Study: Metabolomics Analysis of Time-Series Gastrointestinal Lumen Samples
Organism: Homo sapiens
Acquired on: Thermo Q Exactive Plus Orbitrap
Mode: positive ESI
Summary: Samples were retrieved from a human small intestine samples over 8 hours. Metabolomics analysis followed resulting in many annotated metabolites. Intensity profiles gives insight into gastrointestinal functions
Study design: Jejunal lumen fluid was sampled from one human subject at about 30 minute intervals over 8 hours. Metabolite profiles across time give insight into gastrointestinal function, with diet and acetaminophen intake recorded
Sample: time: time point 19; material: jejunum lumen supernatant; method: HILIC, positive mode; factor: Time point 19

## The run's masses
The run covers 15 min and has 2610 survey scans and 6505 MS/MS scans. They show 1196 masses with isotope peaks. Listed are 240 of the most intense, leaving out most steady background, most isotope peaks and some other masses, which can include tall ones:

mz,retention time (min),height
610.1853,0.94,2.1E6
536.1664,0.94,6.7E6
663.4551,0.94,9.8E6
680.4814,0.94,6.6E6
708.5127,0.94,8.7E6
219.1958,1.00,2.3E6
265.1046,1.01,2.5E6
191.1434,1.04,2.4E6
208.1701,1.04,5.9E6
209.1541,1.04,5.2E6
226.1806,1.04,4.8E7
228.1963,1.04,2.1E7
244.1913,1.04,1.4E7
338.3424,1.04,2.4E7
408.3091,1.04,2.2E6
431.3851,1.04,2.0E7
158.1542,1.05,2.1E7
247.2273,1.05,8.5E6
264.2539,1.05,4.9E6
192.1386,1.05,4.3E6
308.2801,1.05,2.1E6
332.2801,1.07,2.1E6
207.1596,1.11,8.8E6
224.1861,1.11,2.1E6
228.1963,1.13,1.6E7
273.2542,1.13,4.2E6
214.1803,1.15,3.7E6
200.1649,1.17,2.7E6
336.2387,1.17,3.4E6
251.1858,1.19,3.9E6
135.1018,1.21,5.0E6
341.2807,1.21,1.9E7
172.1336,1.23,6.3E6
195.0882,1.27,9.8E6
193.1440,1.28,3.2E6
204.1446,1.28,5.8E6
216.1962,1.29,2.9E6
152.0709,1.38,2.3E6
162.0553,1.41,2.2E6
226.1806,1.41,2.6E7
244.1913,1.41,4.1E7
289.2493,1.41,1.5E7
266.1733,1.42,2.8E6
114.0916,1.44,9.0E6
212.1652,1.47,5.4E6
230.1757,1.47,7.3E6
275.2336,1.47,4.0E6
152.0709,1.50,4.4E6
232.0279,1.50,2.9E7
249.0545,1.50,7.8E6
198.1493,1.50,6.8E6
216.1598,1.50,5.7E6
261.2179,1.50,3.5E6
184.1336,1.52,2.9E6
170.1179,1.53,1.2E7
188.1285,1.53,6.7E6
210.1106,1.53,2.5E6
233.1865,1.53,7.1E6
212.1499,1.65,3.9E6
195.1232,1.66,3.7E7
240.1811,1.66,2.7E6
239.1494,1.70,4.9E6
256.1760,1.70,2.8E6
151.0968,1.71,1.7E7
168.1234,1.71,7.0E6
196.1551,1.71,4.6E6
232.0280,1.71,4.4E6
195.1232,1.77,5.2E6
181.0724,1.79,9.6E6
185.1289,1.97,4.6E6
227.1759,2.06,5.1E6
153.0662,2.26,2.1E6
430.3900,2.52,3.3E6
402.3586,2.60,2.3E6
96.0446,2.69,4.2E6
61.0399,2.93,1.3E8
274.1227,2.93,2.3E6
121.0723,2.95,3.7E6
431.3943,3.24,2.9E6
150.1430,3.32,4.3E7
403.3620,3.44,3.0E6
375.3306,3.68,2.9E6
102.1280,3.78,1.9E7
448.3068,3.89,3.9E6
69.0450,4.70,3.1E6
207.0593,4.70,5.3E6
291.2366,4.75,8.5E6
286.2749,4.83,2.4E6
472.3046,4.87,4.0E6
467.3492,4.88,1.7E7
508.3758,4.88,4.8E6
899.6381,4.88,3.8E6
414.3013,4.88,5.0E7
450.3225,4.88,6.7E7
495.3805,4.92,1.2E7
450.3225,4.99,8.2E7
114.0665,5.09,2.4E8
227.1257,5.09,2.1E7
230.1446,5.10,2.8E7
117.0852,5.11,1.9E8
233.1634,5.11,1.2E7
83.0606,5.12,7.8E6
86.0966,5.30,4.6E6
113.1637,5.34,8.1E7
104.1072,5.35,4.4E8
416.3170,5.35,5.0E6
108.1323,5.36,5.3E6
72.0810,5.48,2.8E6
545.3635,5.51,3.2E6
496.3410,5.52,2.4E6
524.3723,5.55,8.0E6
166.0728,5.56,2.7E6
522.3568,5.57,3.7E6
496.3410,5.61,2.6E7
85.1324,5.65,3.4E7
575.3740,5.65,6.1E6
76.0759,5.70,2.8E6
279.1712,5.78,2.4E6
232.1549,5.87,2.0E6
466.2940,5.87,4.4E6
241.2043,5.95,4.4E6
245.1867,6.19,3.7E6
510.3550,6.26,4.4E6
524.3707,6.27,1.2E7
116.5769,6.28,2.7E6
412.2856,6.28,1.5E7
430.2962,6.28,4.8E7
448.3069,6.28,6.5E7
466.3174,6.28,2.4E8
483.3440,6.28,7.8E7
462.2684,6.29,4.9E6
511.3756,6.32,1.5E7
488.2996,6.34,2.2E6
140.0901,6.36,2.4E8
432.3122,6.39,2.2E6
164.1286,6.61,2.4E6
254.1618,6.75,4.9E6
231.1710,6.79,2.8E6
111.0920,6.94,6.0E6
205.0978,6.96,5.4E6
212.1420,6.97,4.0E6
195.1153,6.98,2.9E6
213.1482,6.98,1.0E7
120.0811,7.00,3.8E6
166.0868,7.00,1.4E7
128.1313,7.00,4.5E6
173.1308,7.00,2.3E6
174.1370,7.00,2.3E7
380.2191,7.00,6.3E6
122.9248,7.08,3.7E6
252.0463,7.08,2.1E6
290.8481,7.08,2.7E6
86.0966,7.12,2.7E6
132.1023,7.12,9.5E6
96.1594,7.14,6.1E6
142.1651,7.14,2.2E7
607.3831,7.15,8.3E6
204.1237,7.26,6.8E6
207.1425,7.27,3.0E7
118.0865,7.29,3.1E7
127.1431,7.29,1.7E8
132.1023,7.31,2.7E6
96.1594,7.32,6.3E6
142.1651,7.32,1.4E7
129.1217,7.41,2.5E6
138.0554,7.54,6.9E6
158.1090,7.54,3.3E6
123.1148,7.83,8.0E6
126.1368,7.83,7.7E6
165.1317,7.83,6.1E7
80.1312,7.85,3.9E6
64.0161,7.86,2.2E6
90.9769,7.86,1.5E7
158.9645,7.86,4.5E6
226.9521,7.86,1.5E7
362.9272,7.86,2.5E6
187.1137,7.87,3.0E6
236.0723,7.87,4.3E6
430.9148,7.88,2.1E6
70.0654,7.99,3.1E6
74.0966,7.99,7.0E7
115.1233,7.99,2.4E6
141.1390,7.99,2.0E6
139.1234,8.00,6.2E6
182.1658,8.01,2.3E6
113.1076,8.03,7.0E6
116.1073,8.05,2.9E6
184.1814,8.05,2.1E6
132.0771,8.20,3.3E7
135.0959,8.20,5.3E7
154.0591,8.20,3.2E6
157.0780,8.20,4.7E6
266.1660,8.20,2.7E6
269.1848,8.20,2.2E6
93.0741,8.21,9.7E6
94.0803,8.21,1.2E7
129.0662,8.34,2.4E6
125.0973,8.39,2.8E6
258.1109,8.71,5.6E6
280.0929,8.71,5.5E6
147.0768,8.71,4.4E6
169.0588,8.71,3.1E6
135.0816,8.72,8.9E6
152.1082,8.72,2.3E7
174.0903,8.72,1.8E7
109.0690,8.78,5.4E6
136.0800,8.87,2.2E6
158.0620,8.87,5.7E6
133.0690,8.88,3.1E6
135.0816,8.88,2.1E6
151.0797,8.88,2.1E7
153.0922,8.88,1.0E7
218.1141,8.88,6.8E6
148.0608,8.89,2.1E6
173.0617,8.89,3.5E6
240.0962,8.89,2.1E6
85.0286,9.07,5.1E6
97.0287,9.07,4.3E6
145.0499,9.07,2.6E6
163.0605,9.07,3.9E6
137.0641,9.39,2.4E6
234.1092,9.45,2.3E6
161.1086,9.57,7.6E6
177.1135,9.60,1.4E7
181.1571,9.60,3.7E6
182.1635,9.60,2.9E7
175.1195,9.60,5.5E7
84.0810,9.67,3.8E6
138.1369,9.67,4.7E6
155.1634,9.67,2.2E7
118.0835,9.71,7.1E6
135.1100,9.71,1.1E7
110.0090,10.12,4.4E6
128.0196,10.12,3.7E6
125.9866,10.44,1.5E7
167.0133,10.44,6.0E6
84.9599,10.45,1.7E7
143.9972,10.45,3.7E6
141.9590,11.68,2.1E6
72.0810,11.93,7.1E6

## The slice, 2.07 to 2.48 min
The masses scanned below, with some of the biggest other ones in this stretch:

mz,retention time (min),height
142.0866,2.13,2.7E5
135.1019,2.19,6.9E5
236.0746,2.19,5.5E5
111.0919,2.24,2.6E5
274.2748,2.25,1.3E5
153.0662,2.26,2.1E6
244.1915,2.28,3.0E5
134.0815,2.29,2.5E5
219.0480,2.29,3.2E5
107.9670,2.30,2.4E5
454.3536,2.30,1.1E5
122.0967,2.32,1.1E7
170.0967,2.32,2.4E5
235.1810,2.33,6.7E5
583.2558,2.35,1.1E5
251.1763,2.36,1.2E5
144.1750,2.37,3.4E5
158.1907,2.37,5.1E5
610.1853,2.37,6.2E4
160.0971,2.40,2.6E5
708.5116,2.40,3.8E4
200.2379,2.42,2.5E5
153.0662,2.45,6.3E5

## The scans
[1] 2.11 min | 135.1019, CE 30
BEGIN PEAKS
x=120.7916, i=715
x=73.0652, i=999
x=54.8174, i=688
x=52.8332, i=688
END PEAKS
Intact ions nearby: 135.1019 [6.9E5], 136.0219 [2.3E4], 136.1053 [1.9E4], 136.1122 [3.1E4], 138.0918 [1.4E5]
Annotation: Composition C6H15O3+; not identified further. A better scan would help confirm this. Some main peaks are unassigned, so the spectrum may be mixed.

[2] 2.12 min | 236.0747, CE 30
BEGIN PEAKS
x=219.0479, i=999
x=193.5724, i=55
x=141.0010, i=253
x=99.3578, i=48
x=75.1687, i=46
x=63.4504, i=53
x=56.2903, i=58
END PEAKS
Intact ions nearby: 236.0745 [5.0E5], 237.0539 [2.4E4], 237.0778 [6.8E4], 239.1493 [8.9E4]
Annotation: C12H10O2S, seen as [M+NH4]+; assigned to Diphenylsulfone, O=S(=O)(c1ccccc1)c1ccccc1. Class: Benzene and substituted derivatives.
Assigned peaks: m/z 219.0479 C12H11O2S+ loss of NH3; m/z 141.0010 C6H5O2S+ loss of C6H9N
Chance of each structure for C12H10O2S [M+NH4]+: Diphenylsulfone, O=S(=O)(c1ccccc1)c1ccccc1: 0.95; not listed: 0.05

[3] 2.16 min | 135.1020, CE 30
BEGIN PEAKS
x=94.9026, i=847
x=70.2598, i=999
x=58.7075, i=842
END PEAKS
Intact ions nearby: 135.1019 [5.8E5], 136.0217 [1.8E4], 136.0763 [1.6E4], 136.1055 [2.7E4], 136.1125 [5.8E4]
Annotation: Tentative composition C6H15O3+. A better scan would help confirm this. Some main peaks are unassigned, so the spectrum may be mixed.

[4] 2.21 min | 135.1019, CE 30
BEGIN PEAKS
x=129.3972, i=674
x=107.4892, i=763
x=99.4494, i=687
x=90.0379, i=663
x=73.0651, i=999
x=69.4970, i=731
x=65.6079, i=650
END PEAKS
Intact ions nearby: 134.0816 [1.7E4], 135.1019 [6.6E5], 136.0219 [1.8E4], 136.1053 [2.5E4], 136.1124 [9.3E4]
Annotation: Composition C6H15O3+; not identified further. A better scan would help confirm this. Some main peaks are unassigned, so the spectrum may be mixed.

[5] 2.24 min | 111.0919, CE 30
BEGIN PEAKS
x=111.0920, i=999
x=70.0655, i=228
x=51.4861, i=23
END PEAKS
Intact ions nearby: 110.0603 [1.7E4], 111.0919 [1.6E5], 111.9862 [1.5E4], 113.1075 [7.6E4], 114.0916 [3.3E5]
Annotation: Composition C6H11N2+; not identified further. A better scan would help confirm this.
Assigned peaks: m/z 111.0920 C6H11N2+ (precursor); m/z 70.0655 C4H8N+ loss of C2H3N

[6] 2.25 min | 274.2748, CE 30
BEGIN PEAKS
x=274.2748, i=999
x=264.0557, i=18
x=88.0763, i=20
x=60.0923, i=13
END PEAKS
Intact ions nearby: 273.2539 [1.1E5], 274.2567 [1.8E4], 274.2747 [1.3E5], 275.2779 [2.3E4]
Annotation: Composition C16H36NO2+; not identified further.

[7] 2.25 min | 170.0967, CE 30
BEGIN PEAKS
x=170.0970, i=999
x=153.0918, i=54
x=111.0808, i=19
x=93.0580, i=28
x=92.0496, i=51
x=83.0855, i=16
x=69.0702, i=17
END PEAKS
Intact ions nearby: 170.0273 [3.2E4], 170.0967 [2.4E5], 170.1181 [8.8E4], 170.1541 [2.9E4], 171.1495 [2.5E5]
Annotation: Composition C12H12N+; not identified further.

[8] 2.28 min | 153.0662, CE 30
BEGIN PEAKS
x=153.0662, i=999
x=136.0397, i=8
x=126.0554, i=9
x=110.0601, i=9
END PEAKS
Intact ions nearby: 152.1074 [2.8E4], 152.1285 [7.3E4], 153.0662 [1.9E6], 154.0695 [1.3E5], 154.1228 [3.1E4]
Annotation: C7H9N2O2+; most likely C7H8N2O2 as [M+H]+. No structure assigned. Class: Pyridines and derivatives.
Assigned peaks: m/z 153.0662 C7H9N2O2+ (precursor); m/z 136.0397 C7H6NO2+ loss of NH3; m/z 126.0554 C6H8NO2+ loss of HCN; m/z 110.0601 C6H8NO+ loss of HNCO
Chance of each structure: N1-Methyl-2-pyridone-5-carboxamide, Cn1cc(C(N)=O)ccc1=O as [M+H]+: 0.48; 5-hydroxy-1-methylpyridin-1-ium-3-carboxamide, C[n+]1cc(O)cc(C(N)=O)c1 as [M]+: 0.05; not listed: 0.47

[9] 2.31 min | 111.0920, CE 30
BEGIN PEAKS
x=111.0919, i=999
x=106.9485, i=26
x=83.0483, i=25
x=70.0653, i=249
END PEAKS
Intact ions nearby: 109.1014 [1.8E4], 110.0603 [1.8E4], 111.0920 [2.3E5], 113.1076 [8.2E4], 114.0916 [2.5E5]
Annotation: Composition C6H11N2+; not identified further.
Assigned peaks: m/z 111.0919 C6H11N2+ (precursor); m/z 70.0653 C4H8N+ loss of C2H3N

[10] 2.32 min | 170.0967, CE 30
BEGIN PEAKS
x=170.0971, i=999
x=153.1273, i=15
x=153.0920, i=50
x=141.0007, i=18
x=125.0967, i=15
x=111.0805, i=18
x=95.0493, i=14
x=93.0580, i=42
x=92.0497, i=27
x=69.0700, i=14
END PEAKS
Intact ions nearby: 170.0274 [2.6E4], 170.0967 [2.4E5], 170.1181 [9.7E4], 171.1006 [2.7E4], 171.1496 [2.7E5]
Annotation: Composition C12H12N+; not identified further.

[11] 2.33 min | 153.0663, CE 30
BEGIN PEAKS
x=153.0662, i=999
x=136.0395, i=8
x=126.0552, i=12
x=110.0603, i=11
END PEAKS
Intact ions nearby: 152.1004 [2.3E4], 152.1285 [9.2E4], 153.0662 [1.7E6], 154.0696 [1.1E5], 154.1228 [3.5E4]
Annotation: C7H9N2O2+; most likely C7H8N2O2 as [M+H]+. No structure assigned. Class: Pyridines and derivatives.
Assigned peaks: m/z 153.0662 C7H9N2O2+ (precursor); m/z 136.0395 C7H6NO2+ loss of NH3; m/z 126.0552 C6H8NO2+ loss of HCN; m/z 110.0603 C6H8NO+ loss of HNCO
Chance of each structure: N1-Methyl-2-pyridone-5-carboxamide, Cn1cc(C(N)=O)ccc1=O as [M+H]+: 0.48; 5-hydroxy-1-methylpyridin-1-ium-3-carboxamide, C[n+]1cc(O)cc(C(N)=O)c1 as [M]+: 0.05; not listed: 0.47

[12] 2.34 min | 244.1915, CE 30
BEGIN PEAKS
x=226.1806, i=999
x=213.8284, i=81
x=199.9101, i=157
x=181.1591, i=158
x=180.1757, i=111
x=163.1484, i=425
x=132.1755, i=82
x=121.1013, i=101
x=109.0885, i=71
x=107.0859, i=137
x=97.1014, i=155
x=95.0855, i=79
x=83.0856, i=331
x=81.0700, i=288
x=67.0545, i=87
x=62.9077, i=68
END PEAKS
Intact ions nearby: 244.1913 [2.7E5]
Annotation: C13H26NO3+; most likely C13H25NO3 as [M+H]+. No structure assigned. Class: Fatty Acyls.
Assigned peaks: m/z 226.1806 C13H24NO2+ loss of H2O; m/z 181.1591 C12H21O+ loss of CH5NO2; m/z 180.1757 C12H22N+ loss of CH2O2 + H2O; m/z 163.1484 C12H19+; m/z 121.1013 C9H13+; m/z 107.0859 C8H11+; m/z 97.1014 C7H13+ loss of C6H13NO3; m/z 95.0855 C7H11+ loss of C6H15NO3; m/z 83.0856 C6H11+ loss of C7H15NO3; m/z 81.0700 C6H9+ loss of C7H17NO3; m/z 67.0545 C5H7+ loss of C8H19NO3
Chance of each structure for C13H25NO3 [M+H]+: 12-formamidododecanoic acid, O=CNCCCCCCCCCCCC(=O)O: 0.16; N-Undecanoylglycine, CCCCCCCCCCC(=O)NCC(=O)O: 0.09; 13-amino-13-oxotridecanoic acid, NC(=O)CCCCCCCCCCCC(=O)O (in silico): 0.03; not listed: 0.72

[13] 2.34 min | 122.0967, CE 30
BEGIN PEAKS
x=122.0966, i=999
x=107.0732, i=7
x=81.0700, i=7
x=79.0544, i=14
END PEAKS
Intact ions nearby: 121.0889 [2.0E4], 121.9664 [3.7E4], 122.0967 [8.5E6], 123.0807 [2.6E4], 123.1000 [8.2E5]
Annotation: Composition C8H12N+; not identified further.
Assigned peaks: m/z 122.0966 C8H12N+ (precursor); m/z 107.0732 C7H9N+•; m/z 81.0700 C6H9+ loss of C2H3N; m/z 79.0544 C6H7+ loss of C2H5N

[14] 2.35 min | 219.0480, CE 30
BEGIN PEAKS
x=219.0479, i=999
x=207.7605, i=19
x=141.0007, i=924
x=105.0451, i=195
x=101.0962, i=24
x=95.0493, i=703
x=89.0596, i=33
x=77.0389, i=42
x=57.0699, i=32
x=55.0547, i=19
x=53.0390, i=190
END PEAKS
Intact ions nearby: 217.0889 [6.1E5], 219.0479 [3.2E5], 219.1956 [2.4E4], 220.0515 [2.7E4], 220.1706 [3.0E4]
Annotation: Composition C12H11O2S+; not identified further. Class: Benzene and substituted derivatives.
Assigned peaks: m/z 219.0479 C12H11O2S+ (precursor); m/z 141.0007 C6H5O2S+ loss of C6H6; m/z 95.0493 C6H7O+ loss of C6H4OS; m/z 77.0389 C6H5+ loss of C6H6O2S; m/z 53.0390 C4H5+ loss of C8H6O2S

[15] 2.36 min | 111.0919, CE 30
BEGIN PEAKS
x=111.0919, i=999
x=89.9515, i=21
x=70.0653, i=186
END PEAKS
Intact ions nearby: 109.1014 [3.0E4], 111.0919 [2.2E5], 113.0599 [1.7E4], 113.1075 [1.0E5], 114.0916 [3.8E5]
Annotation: Composition C6H11N2+; not identified further. A better scan would help confirm this.
Assigned peaks: m/z 111.0919 C6H11N2+ (precursor); m/z 70.0653 C4H8N+ loss of C2H3N

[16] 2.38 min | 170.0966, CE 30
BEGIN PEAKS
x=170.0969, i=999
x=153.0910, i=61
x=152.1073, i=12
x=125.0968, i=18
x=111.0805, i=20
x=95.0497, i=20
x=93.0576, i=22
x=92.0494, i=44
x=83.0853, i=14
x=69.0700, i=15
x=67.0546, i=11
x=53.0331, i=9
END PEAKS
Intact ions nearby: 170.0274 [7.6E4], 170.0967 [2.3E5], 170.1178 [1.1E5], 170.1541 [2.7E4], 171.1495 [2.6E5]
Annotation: Composition C12H12N+; not identified further.

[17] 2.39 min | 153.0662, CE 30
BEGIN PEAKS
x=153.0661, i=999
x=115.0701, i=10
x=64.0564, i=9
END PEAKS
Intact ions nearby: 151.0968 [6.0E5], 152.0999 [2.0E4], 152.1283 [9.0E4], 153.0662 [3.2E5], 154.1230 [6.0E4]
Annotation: Composition C7H9N2O2+; not identified further. A better scan would help confirm this.

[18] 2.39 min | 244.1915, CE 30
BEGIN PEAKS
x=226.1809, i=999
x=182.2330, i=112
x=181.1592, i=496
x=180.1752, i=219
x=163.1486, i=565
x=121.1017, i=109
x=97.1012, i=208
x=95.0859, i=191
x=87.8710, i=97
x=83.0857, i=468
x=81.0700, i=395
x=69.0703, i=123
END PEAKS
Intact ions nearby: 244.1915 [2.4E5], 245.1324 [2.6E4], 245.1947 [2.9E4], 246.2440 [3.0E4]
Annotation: C13H26NO3+; most likely C13H25NO3 as [M+H]+. No structure assigned. Class: Fatty Acyls.
Assigned peaks: m/z 226.1809 C13H24NO2+ loss of H2O; m/z 181.1592 C12H21O+ loss of CH5NO2; m/z 180.1752 C12H22N+ loss of CH2O2 + H2O; m/z 163.1486 C12H19+; m/z 121.1017 C9H13+; m/z 97.1012 C7H13+ loss of C6H13NO3; m/z 95.0859 C7H11+ loss of C6H15NO3; m/z 83.0857 C6H11+ loss of C7H15NO3; m/z 81.0700 C6H9+ loss of C7H17NO3; m/z 69.0703 C5H9+ loss of C8H17NO3
Chance of each structure for C13H25NO3 [M+H]+: 12-formamidododecanoic acid, O=CNCCCCCCCCCCCC(=O)O: 0.16; N-Undecanoylglycine, CCCCCCCCCCC(=O)NCC(=O)O: 0.09; 13-amino-13-oxotridecanoic acid, NC(=O)CCCCCCCCCCCC(=O)O (in silico): 0.03; not listed: 0.72

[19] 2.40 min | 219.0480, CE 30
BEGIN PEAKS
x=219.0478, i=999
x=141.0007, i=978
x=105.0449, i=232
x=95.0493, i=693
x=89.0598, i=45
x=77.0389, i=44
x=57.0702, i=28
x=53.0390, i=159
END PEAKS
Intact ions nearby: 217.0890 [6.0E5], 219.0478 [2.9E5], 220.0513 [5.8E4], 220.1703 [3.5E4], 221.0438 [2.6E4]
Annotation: Composition C12H11O2S+; not identified further. Class: Benzene and substituted derivatives.
Assigned peaks: m/z 219.0478 C12H11O2S+ (precursor); m/z 141.0007 C6H5O2S+ loss of C6H6; m/z 95.0493 C6H7O+ loss of C6H4OS; m/z 77.0389 C6H5+ loss of C6H6O2S; m/z 53.0390 C4H5+ loss of C8H6O2S

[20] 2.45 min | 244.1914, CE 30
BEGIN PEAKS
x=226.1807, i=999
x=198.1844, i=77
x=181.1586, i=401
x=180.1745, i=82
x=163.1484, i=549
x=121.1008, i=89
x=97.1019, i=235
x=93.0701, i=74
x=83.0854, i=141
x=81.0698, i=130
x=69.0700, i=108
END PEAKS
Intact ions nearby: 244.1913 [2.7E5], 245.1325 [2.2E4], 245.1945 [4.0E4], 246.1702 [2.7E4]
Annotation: C13H26NO3+; most likely C13H25NO3 as [M+H]+. No structure assigned. Class: Fatty Acyls.
Assigned peaks: m/z 226.1807 C13H24NO2+ loss of H2O; m/z 181.1586 C12H21O+ loss of CH5NO2; m/z 180.1745 C12H22N+ loss of CH2O2 + H2O; m/z 163.1484 C12H19+; m/z 121.1008 C9H13+; m/z 97.1019 C7H13+ loss of C6H13NO3; m/z 93.0701 C7H9+; m/z 83.0854 C6H11+ loss of C7H15NO3; m/z 81.0698 C6H9+ loss of C7H17NO3; m/z 69.0700 C5H9+ loss of C8H17NO3
Chance of each structure for C13H25NO3 [M+H]+: 12-formamidododecanoic acid, O=CNCCCCCCCCCCCC(=O)O: 0.16; N-Undecanoylglycine, CCCCCCCCCCC(=O)NCC(=O)O: 0.09; 13-amino-13-oxotridecanoic acid, NC(=O)CCCCCCCCCCCC(=O)O (in silico): 0.03; not listed: 0.72

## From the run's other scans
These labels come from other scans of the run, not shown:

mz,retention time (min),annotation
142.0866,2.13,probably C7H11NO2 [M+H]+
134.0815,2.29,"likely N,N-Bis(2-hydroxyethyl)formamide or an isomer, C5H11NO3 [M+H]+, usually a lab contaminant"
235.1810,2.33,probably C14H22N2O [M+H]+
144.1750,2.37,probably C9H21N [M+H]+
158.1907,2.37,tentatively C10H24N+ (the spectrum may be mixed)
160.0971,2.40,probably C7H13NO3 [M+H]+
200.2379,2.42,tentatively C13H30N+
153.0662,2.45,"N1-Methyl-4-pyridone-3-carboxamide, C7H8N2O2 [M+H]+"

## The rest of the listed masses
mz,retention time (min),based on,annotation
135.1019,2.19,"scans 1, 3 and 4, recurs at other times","probably C6H15O3+ (the spectrum may be mixed) (perhaps background, or a peak's tail)"
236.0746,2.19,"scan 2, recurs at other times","Diphenylsulfone, C12H10O2S [M+NH4]+, usually a lab contaminant (perhaps background, or a peak's tail)"
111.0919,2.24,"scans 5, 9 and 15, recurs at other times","probably C6H11N2+ (perhaps background, or a peak's tail)"
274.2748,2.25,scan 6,probably C16H36NO2+
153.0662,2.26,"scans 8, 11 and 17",probably C7H8N2O2 [M+H]+
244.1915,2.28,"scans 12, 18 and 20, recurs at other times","probably C13H25NO3 [M+H]+ (perhaps background, or a peak's tail)"
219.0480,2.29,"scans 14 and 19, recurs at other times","C12H11O2S+ (perhaps background, or a peak's tail)"
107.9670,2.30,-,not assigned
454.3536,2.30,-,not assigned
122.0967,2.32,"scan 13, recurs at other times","C8H12N+ (perhaps background, or a peak's tail)"
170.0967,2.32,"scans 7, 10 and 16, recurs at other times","probably C12H12N+ (perhaps background, or a peak's tail)"
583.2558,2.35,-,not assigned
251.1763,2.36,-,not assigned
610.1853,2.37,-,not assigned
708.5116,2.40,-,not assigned